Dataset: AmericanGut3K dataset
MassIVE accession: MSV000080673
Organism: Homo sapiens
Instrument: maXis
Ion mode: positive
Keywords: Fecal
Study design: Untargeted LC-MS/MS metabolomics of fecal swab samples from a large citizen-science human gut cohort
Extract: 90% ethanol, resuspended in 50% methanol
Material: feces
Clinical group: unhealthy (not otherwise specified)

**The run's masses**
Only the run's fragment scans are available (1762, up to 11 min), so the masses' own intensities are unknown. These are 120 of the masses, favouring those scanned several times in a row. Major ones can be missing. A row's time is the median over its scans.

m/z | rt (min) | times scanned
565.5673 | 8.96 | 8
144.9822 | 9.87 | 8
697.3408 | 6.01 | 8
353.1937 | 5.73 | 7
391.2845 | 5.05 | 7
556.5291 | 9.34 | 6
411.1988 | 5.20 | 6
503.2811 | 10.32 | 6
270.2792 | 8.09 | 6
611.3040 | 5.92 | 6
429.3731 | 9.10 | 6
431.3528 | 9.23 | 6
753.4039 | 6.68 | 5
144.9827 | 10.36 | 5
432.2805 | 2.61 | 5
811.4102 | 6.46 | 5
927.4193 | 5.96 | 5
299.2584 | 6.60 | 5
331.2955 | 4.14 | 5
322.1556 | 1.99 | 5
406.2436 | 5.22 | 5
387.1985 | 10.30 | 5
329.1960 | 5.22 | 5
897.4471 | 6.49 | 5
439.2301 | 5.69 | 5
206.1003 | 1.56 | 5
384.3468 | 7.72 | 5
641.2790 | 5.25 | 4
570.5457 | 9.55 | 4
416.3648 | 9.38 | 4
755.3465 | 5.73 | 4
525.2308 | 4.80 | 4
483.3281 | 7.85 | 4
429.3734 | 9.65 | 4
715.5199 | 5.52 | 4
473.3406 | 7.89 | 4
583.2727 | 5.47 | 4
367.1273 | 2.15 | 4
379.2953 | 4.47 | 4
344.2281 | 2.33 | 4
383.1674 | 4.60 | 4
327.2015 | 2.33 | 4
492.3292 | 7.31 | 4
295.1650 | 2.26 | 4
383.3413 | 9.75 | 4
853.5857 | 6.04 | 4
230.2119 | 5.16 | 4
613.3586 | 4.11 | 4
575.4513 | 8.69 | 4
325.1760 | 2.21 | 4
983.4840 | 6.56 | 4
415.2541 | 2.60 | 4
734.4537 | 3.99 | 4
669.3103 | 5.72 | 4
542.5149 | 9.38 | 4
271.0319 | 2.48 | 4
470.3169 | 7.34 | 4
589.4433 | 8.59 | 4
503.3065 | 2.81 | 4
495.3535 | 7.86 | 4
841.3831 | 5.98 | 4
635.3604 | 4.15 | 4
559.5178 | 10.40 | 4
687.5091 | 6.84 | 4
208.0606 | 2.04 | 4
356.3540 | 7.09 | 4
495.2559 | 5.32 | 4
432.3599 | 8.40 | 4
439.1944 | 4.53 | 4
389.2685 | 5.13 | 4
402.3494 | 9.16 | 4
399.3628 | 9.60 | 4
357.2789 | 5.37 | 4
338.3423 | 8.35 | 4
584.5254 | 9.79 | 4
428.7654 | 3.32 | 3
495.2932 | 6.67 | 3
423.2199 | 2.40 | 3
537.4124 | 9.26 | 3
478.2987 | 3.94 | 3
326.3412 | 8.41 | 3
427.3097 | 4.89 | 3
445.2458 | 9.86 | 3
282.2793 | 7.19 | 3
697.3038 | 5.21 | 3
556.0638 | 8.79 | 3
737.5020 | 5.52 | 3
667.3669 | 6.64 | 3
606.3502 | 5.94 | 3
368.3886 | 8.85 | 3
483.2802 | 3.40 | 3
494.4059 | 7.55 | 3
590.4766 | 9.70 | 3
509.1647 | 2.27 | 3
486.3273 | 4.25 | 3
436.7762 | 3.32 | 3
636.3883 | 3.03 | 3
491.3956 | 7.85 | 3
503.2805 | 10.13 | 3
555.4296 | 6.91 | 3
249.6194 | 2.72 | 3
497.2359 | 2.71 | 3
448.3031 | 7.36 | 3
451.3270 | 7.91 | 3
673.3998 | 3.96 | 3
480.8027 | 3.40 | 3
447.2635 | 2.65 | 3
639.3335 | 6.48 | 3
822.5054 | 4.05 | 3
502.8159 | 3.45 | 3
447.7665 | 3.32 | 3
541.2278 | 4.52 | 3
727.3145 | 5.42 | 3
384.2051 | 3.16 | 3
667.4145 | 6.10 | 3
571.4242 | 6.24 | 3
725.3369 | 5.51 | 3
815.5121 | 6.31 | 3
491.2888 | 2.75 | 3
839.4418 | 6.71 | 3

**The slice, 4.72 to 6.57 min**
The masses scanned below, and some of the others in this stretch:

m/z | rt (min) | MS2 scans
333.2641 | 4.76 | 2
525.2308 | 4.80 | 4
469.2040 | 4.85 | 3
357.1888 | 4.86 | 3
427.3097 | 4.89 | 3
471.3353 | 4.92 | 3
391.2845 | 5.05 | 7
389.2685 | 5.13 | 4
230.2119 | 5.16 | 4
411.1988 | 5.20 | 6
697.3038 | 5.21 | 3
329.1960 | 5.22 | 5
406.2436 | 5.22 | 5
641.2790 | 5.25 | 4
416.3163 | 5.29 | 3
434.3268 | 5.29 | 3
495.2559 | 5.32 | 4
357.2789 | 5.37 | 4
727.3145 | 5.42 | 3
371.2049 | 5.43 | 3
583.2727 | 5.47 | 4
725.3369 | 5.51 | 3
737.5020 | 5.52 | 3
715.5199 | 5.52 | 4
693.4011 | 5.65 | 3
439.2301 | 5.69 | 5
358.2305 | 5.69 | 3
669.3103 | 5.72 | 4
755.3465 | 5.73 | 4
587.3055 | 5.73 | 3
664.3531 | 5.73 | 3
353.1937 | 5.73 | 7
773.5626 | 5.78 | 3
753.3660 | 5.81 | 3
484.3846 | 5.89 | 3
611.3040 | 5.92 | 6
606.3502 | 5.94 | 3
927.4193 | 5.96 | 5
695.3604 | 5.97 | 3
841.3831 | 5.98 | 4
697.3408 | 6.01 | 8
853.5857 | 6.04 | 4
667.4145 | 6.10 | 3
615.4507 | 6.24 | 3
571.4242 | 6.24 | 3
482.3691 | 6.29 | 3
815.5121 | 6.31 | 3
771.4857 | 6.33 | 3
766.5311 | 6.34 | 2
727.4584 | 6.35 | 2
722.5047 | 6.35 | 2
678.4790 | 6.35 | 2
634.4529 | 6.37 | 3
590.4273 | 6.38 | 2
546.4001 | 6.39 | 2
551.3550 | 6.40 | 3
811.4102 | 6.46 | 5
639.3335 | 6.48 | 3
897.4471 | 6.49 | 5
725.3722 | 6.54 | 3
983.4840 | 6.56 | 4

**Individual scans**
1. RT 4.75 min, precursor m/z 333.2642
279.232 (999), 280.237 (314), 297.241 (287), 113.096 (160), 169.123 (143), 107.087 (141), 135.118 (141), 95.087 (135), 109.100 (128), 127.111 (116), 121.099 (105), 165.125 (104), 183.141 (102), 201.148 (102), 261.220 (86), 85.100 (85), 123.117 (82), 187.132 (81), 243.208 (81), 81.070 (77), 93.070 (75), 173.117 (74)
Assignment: Ion C18H37O5+, likely [M+H]+ of C18H36O5; structure open. Class: Fatty Acyls.
Candidates for C18H36O5 [M+H]+, with the chance of each:
- 10,11,12-trihydroxyoctadecanoic acid, CCCCCCC(O)C(O)C(O)CCCCCCCCC(=O)O, p=0.09
- 9,11,12-trihydroxyoctadecanoic acid, CCCCCCC(O)C(O)CC(O)CCCCCCCC(=O)O, p=0.04
- 9,10,12-trihydroxyoctadecanoic acid, CCCCCCC(O)CC(O)C(O)CCCCCCCC(=O)O, p=0.04
- Isophloionolic acid, O=C(O)CCCCCCCC(O)C(O)CCCCCCCCO, p=0.03
- other, p=0.80

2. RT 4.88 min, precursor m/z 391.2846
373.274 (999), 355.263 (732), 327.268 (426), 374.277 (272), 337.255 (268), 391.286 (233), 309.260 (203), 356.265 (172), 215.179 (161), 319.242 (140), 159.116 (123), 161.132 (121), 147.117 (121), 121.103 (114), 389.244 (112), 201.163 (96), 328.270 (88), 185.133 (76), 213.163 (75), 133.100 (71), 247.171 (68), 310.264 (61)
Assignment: [M+H]+ of C24H38O4. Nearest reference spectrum 12-Ketolithocholic acid, CC(CCC(=O)O)C1CCC2C3CCC4CC(O)CCC4(C)C3CC(=O)C12C; the fit is partial, so an isomer is as likely. Class: Lipids and lipid-like molecules / Steroids and steroid derivatives.

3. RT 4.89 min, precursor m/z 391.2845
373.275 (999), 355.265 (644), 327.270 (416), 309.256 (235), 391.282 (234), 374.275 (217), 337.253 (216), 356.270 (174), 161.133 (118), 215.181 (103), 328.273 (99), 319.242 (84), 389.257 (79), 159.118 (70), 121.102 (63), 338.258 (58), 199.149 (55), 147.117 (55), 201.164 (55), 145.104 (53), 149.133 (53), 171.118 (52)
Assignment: [M+H]+ of C24H38O4. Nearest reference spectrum 12-Ketolithocholic acid, CC(CCC(=O)O)C1CCC2C3CCC4CC(O)CCC4(C)C3CC(=O)C12C; the fit is partial, so an isomer is as likely. Compound class: Lipids and lipid-like molecules > Steroids and steroid derivatives.

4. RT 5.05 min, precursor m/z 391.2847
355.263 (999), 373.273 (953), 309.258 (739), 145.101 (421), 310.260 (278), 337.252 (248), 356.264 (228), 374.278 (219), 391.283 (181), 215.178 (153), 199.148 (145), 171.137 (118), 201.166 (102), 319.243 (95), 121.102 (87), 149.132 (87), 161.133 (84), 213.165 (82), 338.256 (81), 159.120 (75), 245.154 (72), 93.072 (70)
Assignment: Neutral formula C24H38O4 ([M+H]+); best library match 12-Ketolithocholic acid, SMILES CC(CCC(=O)O)C1CCC2C3CCC4CC(O)CCC4(C)C3CC(=O)C12C.

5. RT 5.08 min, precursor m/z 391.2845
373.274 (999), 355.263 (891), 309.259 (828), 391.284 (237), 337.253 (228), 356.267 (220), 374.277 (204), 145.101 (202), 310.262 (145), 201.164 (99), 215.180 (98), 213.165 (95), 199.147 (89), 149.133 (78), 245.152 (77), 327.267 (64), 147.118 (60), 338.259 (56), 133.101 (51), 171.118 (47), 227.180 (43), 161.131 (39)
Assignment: Formula C24H38O4, ion [M+H]+. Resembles 12-Ketolithocholic acid (CC(CCC(=O)O)C1CCC2C3CCC4CC(O)CCC4(C)C3CC(=O)C12C) but not peak for peak; possibly an isomer. (Lipids and lipid-like molecules / Steroids and steroid derivatives)

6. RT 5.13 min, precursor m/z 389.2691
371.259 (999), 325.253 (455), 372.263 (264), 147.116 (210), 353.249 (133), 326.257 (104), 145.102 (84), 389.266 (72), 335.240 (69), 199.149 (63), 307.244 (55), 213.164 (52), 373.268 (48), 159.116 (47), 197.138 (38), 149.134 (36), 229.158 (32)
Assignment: Ion formula C24H37O4+; adduct and structure open. Class: Steroids and steroid derivatives.

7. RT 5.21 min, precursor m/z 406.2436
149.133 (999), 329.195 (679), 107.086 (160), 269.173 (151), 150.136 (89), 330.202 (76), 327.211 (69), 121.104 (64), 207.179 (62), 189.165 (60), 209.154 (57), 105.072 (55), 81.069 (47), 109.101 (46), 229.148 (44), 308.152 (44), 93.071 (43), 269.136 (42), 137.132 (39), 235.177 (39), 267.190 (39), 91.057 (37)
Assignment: Ion C19H36NO8+, likely [M+NH4]+ of C19H32O8; structure open. Class: Carboxylic acids and derivatives.

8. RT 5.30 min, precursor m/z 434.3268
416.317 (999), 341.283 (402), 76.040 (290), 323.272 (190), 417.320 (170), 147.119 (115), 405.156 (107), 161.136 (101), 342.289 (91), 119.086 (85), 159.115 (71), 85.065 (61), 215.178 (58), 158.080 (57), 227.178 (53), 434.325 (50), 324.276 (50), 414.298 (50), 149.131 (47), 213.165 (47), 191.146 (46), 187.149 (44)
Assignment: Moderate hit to Glycolithocholic acid, CC(CCC(=O)NCC(=O)O)C1CCC2C3CCC4CC(O)CCC4(C)C3CCC12C; C26H43NO4 as [M+H]+. The formula is firmer than the structure.

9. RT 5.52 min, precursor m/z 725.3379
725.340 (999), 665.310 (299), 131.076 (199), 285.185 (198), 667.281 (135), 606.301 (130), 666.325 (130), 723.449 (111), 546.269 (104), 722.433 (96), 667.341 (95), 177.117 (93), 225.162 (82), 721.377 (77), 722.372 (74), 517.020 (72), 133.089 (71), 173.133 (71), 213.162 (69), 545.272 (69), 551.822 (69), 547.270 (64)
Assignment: Formula C39H45FN8O3S ([M+H]+), rings plus double bonds: 21. No structure assigned.

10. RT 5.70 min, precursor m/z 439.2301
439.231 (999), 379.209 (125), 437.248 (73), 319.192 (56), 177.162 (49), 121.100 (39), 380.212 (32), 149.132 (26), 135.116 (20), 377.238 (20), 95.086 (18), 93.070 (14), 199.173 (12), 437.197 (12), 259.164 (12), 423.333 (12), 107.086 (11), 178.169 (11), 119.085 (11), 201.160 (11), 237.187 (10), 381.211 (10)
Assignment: Ion C21H36NaO8+, likely [M+Na]+ of C21H36O8; structure open.

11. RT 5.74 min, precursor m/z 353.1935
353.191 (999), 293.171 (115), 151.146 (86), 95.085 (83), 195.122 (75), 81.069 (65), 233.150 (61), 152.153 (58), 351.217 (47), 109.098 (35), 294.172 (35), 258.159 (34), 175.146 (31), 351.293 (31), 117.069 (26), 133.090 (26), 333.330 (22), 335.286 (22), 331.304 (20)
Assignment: Ion C17H30NaO6+, likely [M+Na]+ of C17H30O6; structure open.
Candidates for C17H30O6 [M+Na]+, with the chance of each:
- CCCCCCCCC(OC(C)=O)C(COC(C)=O)OC(C)=O (in silico), p=0.05
- 2,2-bis(acetyloxymethyl)nonyl acetate, CCCCCCCC(COC(C)=O)(COC(C)=O)COC(C)=O, p=0.05
- other, p=0.90

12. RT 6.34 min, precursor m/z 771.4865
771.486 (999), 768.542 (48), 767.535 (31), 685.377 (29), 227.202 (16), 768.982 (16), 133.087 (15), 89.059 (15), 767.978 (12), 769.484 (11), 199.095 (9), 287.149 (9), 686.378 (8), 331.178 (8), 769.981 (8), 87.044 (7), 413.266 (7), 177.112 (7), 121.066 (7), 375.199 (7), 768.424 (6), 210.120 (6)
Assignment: Tentative composition C39H72NaO13+. This scan alone may not settle the call.

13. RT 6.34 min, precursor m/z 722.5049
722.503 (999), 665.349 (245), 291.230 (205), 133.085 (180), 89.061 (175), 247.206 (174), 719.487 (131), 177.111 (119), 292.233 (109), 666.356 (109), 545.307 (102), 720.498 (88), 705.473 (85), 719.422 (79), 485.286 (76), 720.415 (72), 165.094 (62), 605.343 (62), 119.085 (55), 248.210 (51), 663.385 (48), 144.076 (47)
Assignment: Tentative composition C37H72NO12+.

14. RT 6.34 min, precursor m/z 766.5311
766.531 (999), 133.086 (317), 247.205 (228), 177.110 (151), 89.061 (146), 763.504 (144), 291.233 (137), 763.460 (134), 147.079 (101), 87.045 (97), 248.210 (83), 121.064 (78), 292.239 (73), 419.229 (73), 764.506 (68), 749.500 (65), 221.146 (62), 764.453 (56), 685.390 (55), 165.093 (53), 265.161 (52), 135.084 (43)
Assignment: Tentative composition C39H76NO13+. This scan alone may not settle the call.

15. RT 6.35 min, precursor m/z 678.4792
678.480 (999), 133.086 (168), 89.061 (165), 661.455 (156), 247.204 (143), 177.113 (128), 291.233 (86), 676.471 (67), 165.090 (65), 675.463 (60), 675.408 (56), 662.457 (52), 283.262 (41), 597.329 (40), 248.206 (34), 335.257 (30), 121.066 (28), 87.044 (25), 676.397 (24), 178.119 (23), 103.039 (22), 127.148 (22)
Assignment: Ion C35H68NO11+, likely [M+NH4]+ of C35H64O11; structure open.
Candidates for C35H64O11 [M+NH4]+, with the chance of each:
- CCCCCCCCCc1ccc(OCCOCCOCCOCCOCCOCCOCCOCCOCCOCCO)cc1, p=0.26
- CCCCCCC(C)(C)c1ccc(OCCOCCOCCOCCOCCOCCOCCOCCOCCOCCO)cc1, p=0.19
- other, p=0.55

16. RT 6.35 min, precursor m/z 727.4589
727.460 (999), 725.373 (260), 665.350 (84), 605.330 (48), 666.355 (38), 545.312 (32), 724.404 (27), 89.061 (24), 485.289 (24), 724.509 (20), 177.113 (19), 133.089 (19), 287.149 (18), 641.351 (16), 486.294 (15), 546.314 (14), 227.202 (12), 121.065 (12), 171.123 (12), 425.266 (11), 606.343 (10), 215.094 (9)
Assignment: Ion formula C37H68NaO12+; adduct and structure open. This ion alone may not settle the call.

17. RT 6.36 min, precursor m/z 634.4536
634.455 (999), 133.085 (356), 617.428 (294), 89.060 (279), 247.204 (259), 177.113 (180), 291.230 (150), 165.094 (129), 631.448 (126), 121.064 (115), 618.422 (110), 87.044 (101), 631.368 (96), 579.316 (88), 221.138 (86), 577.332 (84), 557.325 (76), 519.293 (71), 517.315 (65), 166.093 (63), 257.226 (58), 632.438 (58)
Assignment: Ion formula C33H64NO10+; adduct and structure open.

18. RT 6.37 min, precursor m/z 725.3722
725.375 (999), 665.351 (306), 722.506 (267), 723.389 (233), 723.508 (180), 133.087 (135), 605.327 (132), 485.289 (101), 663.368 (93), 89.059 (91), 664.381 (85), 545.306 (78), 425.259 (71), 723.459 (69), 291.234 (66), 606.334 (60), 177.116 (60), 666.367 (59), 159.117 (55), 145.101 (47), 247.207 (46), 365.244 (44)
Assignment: Neutral losses: C2H4O2 to 665.351, C6H12O6 to 545.306. Tentative composition C35H58NaO14+. This scan alone may not settle the call.

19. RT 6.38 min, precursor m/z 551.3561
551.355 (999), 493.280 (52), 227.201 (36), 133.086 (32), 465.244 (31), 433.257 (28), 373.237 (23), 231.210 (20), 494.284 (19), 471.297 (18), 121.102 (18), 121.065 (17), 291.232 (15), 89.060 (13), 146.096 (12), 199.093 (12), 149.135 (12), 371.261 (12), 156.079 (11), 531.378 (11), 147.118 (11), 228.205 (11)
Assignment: Ion C29H52NaO8+, likely [M+Na]+ of C29H52O8; structure open. This ion alone may not settle the call.

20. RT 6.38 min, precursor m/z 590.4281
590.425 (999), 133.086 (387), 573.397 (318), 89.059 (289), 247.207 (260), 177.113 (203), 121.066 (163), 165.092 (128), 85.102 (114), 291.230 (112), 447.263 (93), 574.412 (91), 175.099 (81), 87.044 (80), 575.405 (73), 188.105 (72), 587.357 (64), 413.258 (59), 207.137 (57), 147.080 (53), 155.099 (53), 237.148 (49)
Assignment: Tentative composition C31H60NO9+.

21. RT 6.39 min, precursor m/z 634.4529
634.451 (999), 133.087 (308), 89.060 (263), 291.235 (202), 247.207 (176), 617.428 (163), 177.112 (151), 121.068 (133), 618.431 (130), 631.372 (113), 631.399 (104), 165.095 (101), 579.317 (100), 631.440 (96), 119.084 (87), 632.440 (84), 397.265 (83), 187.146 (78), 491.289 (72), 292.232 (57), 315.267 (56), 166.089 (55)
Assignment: Neutral losses: NH3 to 617.428. Ion formula C33H64NO10+; adduct and structure open. This scan alone may not settle the call.

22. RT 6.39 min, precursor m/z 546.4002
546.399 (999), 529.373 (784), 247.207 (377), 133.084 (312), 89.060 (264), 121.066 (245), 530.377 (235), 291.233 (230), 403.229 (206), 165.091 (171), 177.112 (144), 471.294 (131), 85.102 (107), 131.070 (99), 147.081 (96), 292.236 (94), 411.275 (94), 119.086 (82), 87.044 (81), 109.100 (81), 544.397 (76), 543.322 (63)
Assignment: Appears at about the same time as scan 19, and together they fit one molecule, C29H52O8, as [M+Na]+ there and [M+NH4]+ here. So this ion is probably C29H56NO8+.
Candidates for C29H52O8 [M+NH4]+, with the chance of each:
- CCCCCCC(C)(C)c1ccc(OCCOCCOCCOCCOCCOCCOCCO)cc1, p=0.21
- CCCCCCCCCc1ccc(OCCOCCOCCOCCOCCOCCOCCO)cc1, p=0.12
- other, p=0.67

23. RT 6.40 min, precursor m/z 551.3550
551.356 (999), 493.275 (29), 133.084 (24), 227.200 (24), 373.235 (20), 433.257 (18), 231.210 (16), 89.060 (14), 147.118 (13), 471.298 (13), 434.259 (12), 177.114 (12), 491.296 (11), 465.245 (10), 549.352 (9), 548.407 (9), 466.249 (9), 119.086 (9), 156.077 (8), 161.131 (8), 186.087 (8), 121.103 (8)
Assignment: Tentative composition C29H52NaO8+. This ion alone may not settle the call.

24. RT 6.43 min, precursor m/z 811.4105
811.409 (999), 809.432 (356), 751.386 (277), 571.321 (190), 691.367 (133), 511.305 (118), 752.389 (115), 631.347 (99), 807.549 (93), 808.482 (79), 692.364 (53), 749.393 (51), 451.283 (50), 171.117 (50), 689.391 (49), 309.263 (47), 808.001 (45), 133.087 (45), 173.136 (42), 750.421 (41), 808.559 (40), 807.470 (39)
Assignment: Neutral losses: C2H4O2 to 751.386, C6H12O6 to 631.347. Tentative composition C39H64NaO16+. This scan alone may not settle the call.

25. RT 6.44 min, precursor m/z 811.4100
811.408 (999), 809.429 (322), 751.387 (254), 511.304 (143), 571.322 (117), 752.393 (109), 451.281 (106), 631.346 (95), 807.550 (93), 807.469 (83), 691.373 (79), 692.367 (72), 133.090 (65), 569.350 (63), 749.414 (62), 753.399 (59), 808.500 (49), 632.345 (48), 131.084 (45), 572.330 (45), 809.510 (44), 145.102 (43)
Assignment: Neutral losses: C2H4O2 to 751.387, C6H12O6 to 631.346. Tentative composition C39H64NaO16+. This scan alone may not settle the call.

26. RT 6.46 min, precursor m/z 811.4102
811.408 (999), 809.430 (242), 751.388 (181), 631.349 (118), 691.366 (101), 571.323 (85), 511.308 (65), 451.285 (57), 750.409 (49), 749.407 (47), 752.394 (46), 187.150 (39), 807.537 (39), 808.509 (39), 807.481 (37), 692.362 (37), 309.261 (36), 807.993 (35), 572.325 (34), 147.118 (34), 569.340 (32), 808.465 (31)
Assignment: Neutral losses: C2H4O2 to 751.388, C6H12O6 to 631.349. Tentative composition C39H64NaO16+. This scan alone may not settle the call.

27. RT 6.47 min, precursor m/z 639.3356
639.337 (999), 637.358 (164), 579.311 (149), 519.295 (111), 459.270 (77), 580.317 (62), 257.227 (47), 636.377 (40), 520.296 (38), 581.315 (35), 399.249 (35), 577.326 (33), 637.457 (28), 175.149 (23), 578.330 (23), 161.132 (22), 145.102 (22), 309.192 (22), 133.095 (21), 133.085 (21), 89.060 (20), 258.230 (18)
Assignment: Neutral losses: C2H4O2 to 579.311, C6H12O6 to 459.270. Tentative composition C31H52NaO12+. This scan alone may not settle the call.

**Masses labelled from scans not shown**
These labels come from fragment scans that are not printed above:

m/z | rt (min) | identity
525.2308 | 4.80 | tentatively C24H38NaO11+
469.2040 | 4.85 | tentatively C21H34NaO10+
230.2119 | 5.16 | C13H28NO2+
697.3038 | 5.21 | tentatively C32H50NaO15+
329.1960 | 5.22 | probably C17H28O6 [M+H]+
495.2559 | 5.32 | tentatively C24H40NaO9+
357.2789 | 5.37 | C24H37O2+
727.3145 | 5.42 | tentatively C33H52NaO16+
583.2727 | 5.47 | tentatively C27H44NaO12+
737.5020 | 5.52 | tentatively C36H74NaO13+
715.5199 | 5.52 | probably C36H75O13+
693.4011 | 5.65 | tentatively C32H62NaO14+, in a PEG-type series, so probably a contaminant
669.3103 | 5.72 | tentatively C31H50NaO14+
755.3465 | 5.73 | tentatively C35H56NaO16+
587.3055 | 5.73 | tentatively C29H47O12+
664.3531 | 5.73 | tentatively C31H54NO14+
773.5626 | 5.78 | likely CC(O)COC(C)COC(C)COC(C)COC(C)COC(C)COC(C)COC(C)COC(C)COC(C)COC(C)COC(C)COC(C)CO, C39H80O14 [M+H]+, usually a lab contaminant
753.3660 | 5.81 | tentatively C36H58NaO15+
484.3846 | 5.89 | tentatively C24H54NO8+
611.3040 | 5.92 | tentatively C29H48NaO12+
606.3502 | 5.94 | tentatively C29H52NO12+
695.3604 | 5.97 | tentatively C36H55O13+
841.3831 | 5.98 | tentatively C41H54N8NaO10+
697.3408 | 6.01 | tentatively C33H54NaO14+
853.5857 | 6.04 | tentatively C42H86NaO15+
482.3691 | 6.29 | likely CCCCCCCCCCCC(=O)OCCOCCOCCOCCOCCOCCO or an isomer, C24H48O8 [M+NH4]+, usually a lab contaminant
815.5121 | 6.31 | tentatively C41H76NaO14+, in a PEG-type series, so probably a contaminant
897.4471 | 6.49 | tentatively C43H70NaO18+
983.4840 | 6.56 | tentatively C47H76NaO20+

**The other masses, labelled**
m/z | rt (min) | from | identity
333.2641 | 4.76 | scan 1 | probably C18H36O5 [M+H]+
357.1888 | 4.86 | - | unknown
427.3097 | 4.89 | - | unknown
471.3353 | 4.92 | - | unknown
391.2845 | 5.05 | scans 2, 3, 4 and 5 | putatively 12-Ketolithocholic acid, C24H38O4 [M+H]+
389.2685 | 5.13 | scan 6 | C24H37O4+
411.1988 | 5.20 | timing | probably [M+Na]+ of the molecule that gives 406.2436 (C19H32O8)
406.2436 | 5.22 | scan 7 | probably C19H32O8 [M+NH4]+
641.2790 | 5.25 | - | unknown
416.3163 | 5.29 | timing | probably [M+H-H2O]+ of the molecule that gives 434.3268 (tentatively Glycolithocholic acid or an isomer)
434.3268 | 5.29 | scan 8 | tentatively Glycolithocholic acid or an isomer, C26H43NO4 [M+H]+
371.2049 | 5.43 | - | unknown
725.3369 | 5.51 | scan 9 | probably C39H45FN8O3S [M+H]+
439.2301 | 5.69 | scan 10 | probably C21H36O8 [M+Na]+
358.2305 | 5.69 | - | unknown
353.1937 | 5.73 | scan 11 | probably C17H30O6 [M+Na]+
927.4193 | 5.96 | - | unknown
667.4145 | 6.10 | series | likely an ethoxylated polymer, one of a series 44.026 Da apart in neutral mass
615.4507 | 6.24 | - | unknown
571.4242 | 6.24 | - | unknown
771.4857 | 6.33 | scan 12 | tentatively C39H72NaO13+, in a PEG-type series, so probably a contaminant
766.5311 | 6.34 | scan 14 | tentatively C39H76NO13+, in a PEG-type series, so probably a contaminant
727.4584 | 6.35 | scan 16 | probably C37H68NaO12+, in a PEG-type series, so probably a contaminant
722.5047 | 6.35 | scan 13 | tentatively C37H72NO12+, in a PEG-type series, so probably a contaminant
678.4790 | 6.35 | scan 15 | probably C35H64O11 [M+NH4]+, in a PEG-type series, so probably a contaminant
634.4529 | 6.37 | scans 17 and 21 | C33H64NO10+, in a PEG-type series, so probably a contaminant
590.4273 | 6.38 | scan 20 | tentatively C31H60NO9+, in a PEG-type series, so probably a contaminant
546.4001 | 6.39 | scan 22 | probably C29H52O8 [M+NH4]+, in a PEG-type series, so probably a contaminant
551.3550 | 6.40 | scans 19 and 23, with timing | probably [M+Na]+ of the molecule that gives 546.4001 (C29H52O8), in a PEG-type series, so probably a contaminant
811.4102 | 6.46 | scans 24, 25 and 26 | tentatively C39H64NaO16+
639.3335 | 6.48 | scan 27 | tentatively C31H52NaO12+
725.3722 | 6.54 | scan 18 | tentatively C35H58NaO14+

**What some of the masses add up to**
- At 5.22 min, 2 masses probably come from one molecule, C19H32O8: 406.2436 [M+NH4]+ and 411.1988 [M+Na]+.
- At 5.29 min, 2 masses probably come from one molecule, tentatively Glycolithocholic acid or an isomer (C26H43NO4): 434.3268 [M+H]+ and 416.3163 [M+H-H2O]+.
- At 6.39 min, 2 masses probably come from one molecule, C29H52O8, in a PEG-type series, so probably a contaminant: 546.4001 [M+NH4]+ and 551.3550 [M+Na]+.